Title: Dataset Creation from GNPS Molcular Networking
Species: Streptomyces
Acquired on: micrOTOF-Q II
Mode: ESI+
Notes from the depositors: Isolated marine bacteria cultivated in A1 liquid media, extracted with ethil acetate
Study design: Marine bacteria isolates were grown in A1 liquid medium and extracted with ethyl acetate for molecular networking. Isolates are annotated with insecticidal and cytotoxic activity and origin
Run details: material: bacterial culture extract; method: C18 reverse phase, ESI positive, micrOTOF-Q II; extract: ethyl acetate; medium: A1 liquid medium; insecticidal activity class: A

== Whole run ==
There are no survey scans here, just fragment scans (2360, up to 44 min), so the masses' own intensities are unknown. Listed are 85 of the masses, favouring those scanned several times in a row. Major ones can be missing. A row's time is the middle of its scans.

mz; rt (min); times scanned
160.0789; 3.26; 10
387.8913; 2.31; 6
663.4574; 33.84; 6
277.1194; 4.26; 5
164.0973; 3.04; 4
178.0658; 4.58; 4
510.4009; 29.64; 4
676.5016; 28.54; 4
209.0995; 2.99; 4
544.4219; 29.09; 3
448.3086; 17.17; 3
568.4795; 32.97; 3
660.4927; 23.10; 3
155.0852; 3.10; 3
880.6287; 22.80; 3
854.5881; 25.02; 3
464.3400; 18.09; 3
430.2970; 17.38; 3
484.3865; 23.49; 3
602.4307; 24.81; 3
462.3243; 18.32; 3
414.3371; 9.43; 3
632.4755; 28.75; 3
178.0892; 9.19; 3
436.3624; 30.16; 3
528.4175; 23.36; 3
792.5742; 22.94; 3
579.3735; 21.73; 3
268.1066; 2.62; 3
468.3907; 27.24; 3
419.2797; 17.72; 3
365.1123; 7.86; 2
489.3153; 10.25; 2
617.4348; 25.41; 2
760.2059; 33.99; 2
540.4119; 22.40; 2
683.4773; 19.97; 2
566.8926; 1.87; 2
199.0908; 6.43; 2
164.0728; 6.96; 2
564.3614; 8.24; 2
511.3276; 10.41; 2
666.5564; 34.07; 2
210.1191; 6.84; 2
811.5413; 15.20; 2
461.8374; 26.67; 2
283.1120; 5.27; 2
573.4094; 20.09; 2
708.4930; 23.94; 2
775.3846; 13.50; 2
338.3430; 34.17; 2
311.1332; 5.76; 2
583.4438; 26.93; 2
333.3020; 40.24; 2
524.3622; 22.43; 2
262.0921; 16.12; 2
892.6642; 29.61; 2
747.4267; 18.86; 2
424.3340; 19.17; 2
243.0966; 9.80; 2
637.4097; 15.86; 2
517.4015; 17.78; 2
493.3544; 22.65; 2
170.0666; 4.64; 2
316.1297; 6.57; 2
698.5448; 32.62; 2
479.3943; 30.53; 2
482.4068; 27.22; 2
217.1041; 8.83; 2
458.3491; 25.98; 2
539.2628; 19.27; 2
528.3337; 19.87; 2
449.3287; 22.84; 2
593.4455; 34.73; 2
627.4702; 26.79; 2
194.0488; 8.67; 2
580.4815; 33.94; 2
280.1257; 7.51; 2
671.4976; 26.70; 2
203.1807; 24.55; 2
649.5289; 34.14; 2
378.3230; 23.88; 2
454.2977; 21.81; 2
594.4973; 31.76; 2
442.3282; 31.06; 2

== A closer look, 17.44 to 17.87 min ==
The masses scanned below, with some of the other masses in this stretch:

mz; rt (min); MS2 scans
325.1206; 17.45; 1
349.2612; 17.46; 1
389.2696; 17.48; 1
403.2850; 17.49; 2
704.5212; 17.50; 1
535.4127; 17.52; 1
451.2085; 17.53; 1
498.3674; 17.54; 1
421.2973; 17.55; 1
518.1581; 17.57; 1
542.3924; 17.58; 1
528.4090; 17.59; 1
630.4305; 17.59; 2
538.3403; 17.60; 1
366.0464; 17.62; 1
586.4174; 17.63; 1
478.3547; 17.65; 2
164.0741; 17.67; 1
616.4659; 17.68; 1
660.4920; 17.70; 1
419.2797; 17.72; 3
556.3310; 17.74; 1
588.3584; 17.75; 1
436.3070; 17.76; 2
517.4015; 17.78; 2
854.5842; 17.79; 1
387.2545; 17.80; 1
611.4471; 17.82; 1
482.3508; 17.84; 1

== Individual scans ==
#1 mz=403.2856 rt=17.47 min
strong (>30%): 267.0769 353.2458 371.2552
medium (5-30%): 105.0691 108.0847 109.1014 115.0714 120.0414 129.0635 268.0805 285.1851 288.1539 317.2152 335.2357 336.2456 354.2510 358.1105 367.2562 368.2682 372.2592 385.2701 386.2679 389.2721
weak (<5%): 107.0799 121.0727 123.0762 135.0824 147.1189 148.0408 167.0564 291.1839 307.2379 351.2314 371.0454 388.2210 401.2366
Tentative composition C25H39O4+. Another ion of the same compound would help confirm this. Confidence 0.79.
Assigned peaks:
- 105.0691 = C8H9+
- 109.1014 = C8H13+
- 285.1851 = C19H25O2+
- 307.2379 = C23H31+
- 335.2357 = C24H31O+
- 351.2314 = C24H31O2+
- 353.2458 = C24H33O2+
- 371.2552 = C24H35O3+ (loss of CH4O)
- 385.2701 = C25H37O3+ (loss of H2O)

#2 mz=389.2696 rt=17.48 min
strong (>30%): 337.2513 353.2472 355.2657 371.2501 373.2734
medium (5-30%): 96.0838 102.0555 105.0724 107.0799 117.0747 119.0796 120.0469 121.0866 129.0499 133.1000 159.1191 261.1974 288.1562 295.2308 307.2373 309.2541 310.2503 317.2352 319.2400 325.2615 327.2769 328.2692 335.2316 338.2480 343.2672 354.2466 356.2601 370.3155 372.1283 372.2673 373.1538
Tentative composition C24H37O4+.

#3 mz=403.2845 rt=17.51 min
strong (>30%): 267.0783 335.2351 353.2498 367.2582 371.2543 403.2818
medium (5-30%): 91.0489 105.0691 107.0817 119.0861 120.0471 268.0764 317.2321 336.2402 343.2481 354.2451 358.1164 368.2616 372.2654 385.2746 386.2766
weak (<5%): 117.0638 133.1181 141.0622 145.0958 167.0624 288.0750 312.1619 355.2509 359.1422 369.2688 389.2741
Tentative composition C25H39O4+. Another ion of the same compound would help confirm this. Confidence 0.71.
Assigned peaks:
- 105.0691 = C8H9+
- 119.0861 = C9H11+
- 335.2351 = C24H31O+
- 353.2498 = C24H33O2+
- 367.2582 = C25H35O2+ (loss of 2 H2O)
- 371.2543 = C24H35O3+ (loss of CH4O)
- 385.2746 = C25H37O3+ (loss of H2O)
- 403.2818 = precursor

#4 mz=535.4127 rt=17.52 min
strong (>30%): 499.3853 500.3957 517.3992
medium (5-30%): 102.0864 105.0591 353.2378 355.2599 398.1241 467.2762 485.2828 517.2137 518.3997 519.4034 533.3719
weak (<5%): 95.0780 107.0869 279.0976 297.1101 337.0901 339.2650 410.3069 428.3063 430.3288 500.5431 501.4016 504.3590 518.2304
C31H55N2O5+; most likely C31H54N2O5 as [M+H]+. No structure assigned. Confidence 0.89. Class: Steroids and steroid derivatives.
Candidates for C31H54N2O5 [M+H]+, with the chance of each:
- 0.06 CC(=O)N(O)CCCCCNC(=O)CCC(C)C1CCC2C3C(O)CC4CC(O)CCC4(C)C3CCC12C (in silico)
- 0.05 CC(=O)N(O)CCCCCNC(=O)CCC(C)C1CCC2C3CCC4CC(O)CCC4(C)C3CC(O)C12C (in silico)
- 0.89 none of these
Assigned peaks:
- 339.2650 = C19H35N2O3+
- 353.2378 = C19H33N2O4+
- 355.2599 = C19H35N2O4+
- 499.3853 = C31H51N2O3+ (loss of 2 H2O)
- 517.3992 = C31H53N2O4+ (loss of H2O)

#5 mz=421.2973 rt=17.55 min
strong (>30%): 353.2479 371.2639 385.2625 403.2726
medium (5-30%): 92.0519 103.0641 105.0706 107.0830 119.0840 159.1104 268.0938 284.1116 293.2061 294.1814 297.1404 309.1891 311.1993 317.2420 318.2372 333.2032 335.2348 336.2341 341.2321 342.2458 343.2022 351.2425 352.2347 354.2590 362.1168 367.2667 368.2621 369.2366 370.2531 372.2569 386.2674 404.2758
Tentative composition C25H41O5+. Some main peaks are unassigned, so the spectrum may be mixed.

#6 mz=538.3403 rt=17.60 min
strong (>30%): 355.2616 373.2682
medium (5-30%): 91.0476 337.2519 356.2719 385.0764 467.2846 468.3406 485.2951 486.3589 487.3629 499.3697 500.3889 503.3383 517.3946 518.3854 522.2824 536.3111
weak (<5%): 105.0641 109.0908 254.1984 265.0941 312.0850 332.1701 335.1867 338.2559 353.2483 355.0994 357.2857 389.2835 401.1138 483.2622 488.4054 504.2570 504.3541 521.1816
Ion formula C29H48NO8+; adduct and structure open. Confidence 0.92.
Assigned peaks:
- 355.2616 = C24H35O2+
- 373.2682 = C24H37O3+

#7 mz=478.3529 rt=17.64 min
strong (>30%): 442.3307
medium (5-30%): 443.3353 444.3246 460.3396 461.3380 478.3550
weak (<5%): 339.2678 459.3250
C28H48NO5+; most likely C28H47NO5 as [M+H]+. No structure assigned. Confidence 0.95. Class: Steroids and steroid derivatives.
Assigned peaks:
- 442.3307 = C28H44NO3+ (loss of 2 H2O)
- 460.3396 = C28H46NO4+ (loss of H2O)
- 478.3550 = precursor

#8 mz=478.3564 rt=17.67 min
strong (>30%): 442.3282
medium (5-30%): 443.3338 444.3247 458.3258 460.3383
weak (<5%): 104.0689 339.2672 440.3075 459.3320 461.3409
C28H48NO5+; most likely C28H47NO5 as [M+H]+. No structure assigned. Confidence 0.93.
Assigned peaks:
- 104.0689 = C4H10NO2+
- 442.3282 = C28H44NO3+ (loss of 2 H2O)
- 460.3383 = C28H46NO4+ (loss of H2O)

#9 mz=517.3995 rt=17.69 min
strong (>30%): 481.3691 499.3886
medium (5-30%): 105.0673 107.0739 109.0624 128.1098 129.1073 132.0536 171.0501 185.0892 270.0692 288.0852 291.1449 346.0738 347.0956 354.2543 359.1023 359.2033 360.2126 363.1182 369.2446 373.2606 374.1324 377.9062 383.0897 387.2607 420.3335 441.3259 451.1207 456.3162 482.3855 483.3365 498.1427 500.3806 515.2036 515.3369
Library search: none. Ranked ion formulas (unconfirmed): C26H53N4O6+ 0.12; C29H54N2NaO4+ 0.11.

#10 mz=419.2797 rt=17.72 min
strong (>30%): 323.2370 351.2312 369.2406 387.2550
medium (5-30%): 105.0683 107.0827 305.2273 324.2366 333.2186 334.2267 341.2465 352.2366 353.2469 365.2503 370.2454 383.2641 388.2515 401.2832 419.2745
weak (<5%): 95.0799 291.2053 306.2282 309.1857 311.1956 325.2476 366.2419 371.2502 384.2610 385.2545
C25H39O5+; most likely C25H38O5 as [M+H]+. No structure assigned. Confidence 0.84.
Candidates for C25H38O5 [M+H]+, with the chance of each:
- 0.10 COC(=O)CCC(C)C1CCC2C3C(=O)CC4CC(O)CCC4(C)C3CC(=O)C12C (in silico)
- 0.05 COC(=O)CCC(C)C1CCC2C3CCC4CC(O)CCC4(C)C34OC4C(=O)C12C
- 0.85 none of these
Assigned peaks:
- 105.0683 = C8H9+
- 323.2370 = C23H31O+
- 333.2186 = C24H29O+
- 341.2465 = C23H33O2+ (loss of C2H6O3)
- 351.2312 = C24H31O2+
- 353.2469 = C24H33O2+
- 369.2406 = C24H33O3+
- 387.2550 = C24H35O4+ (loss of CH4O)
- 419.2745 = precursor

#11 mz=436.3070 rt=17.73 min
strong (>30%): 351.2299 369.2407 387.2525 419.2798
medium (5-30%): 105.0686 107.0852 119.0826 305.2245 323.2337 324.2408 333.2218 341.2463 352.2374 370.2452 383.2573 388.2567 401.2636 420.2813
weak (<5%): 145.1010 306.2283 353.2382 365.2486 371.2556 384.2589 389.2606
Elutes with scan 10, and together they fit one molecule, C25H38O5, as [M+H]+ there and [M+NH4]+ here. That would make the ion C25H42NO5+.
Candidates for C25H38O5 [M+NH4]+, with the chance of each:
- 0.14 COC(=O)CCC(C)C1CCC2C3C(=O)CC4CC(O)CCC4(C)C3CC(=O)C12C (in silico)
- 0.03 COC(=O)CCC(C)C1CCC2C3CCC4CC(O)CCC4(C)C34OC4C(=O)C12C
- 0.83 none of these
Assigned peaks:
- 105.0686 = C8H9+
- 107.0852 = C8H11+
- 305.2245 = C23H29+
- 323.2337 = C23H31O+
- 333.2218 = C24H29O+
- 341.2463 = C23H33O2+
- 351.2299 = C24H31O2+
- 365.2486 = C25H33O2+
- 369.2407 = C24H33O3+
- 371.2556 = C24H35O3+
- 383.2573 = C25H35O3+ (loss of 2 H2O + NH3)
- 387.2525 = C24H35O4+
- 401.2636 = C25H37O4+ (loss of H2O + NH3)
- 419.2798 = C25H39O5+ (loss of NH3)

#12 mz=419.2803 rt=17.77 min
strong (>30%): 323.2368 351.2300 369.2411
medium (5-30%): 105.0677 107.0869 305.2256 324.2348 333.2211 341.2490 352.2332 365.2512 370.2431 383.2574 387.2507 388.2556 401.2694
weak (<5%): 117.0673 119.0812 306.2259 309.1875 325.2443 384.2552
C25H39O5+; most likely C25H38O5 as [M+H]+. No structure assigned. Confidence 0.85.
Candidates for C25H38O5 [M+H]+, with the chance of each:
- 0.10 COC(=O)CCC(C)C1CCC2C3C(=O)CC4CC(O)CCC4(C)C3CC(=O)C12C (in silico)
- 0.05 COC(=O)CCC(C)C1CCC2C3CCC4CC(O)CCC4(C)C34OC4C(=O)C12C
- 0.85 none of these
Assigned peaks:
- 105.0677 = C8H9+
- 305.2256 = C23H29+
- 323.2368 = C23H31O+
- 333.2211 = C24H29O+
- 341.2490 = C23H33O2+ (loss of C2H6O3)
- 351.2300 = C24H31O2+
- 369.2411 = C24H33O3+
- 383.2574 = C25H35O3+ (loss of 2 H2O)
- 387.2507 = C24H35O4+ (loss of CH4O)
- 401.2694 = C25H37O4+ (loss of H2O)

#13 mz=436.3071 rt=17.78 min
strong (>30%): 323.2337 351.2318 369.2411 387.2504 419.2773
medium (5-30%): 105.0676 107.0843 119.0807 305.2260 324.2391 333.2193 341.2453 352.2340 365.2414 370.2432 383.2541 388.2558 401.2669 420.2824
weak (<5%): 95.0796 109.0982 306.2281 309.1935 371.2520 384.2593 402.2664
Appears at about the same time as scan 10, and together they fit one molecule, C25H38O5, as [M+H]+ there and [M+NH4]+ here. So this ion is probably C25H42NO5+.
Candidates for C25H38O5 [M+NH4]+, with the chance of each:
- 0.14 COC(=O)CCC(C)C1CCC2C3C(=O)CC4CC(O)CCC4(C)C3CC(=O)C12C (in silico)
- 0.03 COC(=O)CCC(C)C1CCC2C3CCC4CC(O)CCC4(C)C34OC4C(=O)C12C
- 0.83 none of these
Assigned peaks:
- 105.0676 = C8H9+
- 107.0843 = C8H11+
- 305.2260 = C23H29+
- 323.2337 = C23H31O+
- 333.2193 = C24H29O+
- 341.2453 = C23H33O2+
- 351.2318 = C24H31O2+
- 369.2411 = C24H33O3+
- 383.2541 = C25H35O3+ (loss of 2 H2O + NH3)
- 387.2504 = C24H35O4+
- 401.2669 = C25H37O4+ (loss of H2O + NH3)
- 419.2773 = C25H39O5+ (loss of NH3)

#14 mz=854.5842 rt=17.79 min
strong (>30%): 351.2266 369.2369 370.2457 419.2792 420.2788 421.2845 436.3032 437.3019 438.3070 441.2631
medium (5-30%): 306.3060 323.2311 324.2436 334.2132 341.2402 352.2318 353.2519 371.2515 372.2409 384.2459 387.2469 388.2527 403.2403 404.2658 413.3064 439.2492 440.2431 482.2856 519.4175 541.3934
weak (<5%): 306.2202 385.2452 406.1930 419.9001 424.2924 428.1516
Appears at about the same time as scan 10, and together they fit one molecule, C25H38O5, as [M+H]+ there and [2M+NH4]+ here. So this ion is probably C50H80NO10+.
Assigned peaks:
- 306.2202 = C22H28N+
- 334.2132 = C23H28NO+
- 351.2266 = C24H31O2+
- 352.2318 = C16H34NO7+
- 353.2519 = C17H37O7+
- 369.2369 = C24H33O3+
- 370.2457 = C16H36NO8+
- 387.2469 = C24H35O4+
- 403.2403 = C31H31+
- 404.2658 = C20H38NO7+
- 419.2792 = C25H39O5+
- 421.2845 = C32H37+
- 424.2924 = C20H42NO8+
- 436.3032 = C25H42NO5+
- 437.3019 = C29H41O3+
- 482.2856 = C29H40NO5+
- 541.3934 = C27H57O10+

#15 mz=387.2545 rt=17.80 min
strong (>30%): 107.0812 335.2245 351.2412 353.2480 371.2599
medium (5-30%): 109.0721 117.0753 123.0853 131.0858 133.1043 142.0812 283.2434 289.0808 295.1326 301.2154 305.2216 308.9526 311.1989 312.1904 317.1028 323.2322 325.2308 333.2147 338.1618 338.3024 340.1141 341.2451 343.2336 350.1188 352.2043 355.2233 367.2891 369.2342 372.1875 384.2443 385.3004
Tentative composition C24H35O4+.

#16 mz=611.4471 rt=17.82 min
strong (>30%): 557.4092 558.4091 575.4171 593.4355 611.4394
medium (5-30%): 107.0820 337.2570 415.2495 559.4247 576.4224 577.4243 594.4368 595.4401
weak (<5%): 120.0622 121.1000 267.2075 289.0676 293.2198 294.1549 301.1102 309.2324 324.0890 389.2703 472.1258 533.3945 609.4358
C37H59N2O5+; most likely C37H58N2O5 as [M+H]+. No structure assigned. Confidence 0.89.
Candidates for C37H58N2O5 [M+H]+, with the chance of each:
- 0.15 CC(CCC(=O)NCCCCCNC(=O)Cc1ccccc1)C1CCC2C3C(O)CC4CC(O)CCC4(C)C3CC(O)C12C (in silico)
- 0.05 Cc1ccc(C(=O)NCCCCCNC(=O)CCC(C)C2CCC3C4C(O)CC5CC(O)CCC5(C)C4CC(O)C23C)cc1 (in silico)
- 0.80 none of these
Assigned peaks:
- 107.0820 = C3H11N2O2+
- 415.2495 = C25H35O5+
- 557.4092 = C37H53N2O2+ (loss of 3 H2O)
- 558.4091 = C34H56NO5+ (loss of C3H3N)
- 575.4171 = C37H55N2O3+ (loss of 2 H2O)
- 611.4394 = precursor

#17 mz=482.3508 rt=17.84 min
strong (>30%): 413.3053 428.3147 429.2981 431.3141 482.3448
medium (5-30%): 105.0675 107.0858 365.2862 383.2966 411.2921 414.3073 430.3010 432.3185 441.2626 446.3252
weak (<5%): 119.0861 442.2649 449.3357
Ion formula C27H48NO6+; adduct and structure open.

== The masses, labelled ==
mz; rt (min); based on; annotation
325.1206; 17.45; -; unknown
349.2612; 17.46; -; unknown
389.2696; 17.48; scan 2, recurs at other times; tentatively C24H37O4+ (perhaps background, or a peak's tail)
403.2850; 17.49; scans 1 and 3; tentatively C25H39O4+
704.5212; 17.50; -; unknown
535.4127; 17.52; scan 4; probably C31H54N2O5 [M+H]+
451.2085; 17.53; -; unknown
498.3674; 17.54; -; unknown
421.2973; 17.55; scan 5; tentatively C25H41O5+ (the spectrum may be mixed)
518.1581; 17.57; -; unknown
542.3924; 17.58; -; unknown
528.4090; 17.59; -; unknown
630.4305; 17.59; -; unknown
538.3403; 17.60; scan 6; C29H48NO8+
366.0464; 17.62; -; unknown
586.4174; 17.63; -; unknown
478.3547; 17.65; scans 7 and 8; probably C28H47NO5 [M+H]+
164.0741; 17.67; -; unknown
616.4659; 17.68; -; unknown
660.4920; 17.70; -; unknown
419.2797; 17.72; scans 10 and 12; probably C25H38O5 [M+H]+
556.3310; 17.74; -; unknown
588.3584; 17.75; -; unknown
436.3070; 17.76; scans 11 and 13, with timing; probably [M+NH4]+ of the molecule that gives 419.2797 (C25H38O5)
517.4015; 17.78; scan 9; unknown
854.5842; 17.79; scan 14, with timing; probably [2M+NH4]+ of the molecule that gives 419.2797 (C25H38O5)
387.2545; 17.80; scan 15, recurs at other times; tentatively C24H35O4+ (perhaps background, or a peak's tail)
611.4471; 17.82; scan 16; probably C37H58N2O5 [M+H]+
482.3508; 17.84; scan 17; probably C27H48NO6+

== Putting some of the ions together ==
- At 17.72 min, 3 masses probably come from one molecule, C25H38O5: 419.2797 [M+H]+, 436.3070 [M+NH4]+ and 854.5842 [2M+NH4]+.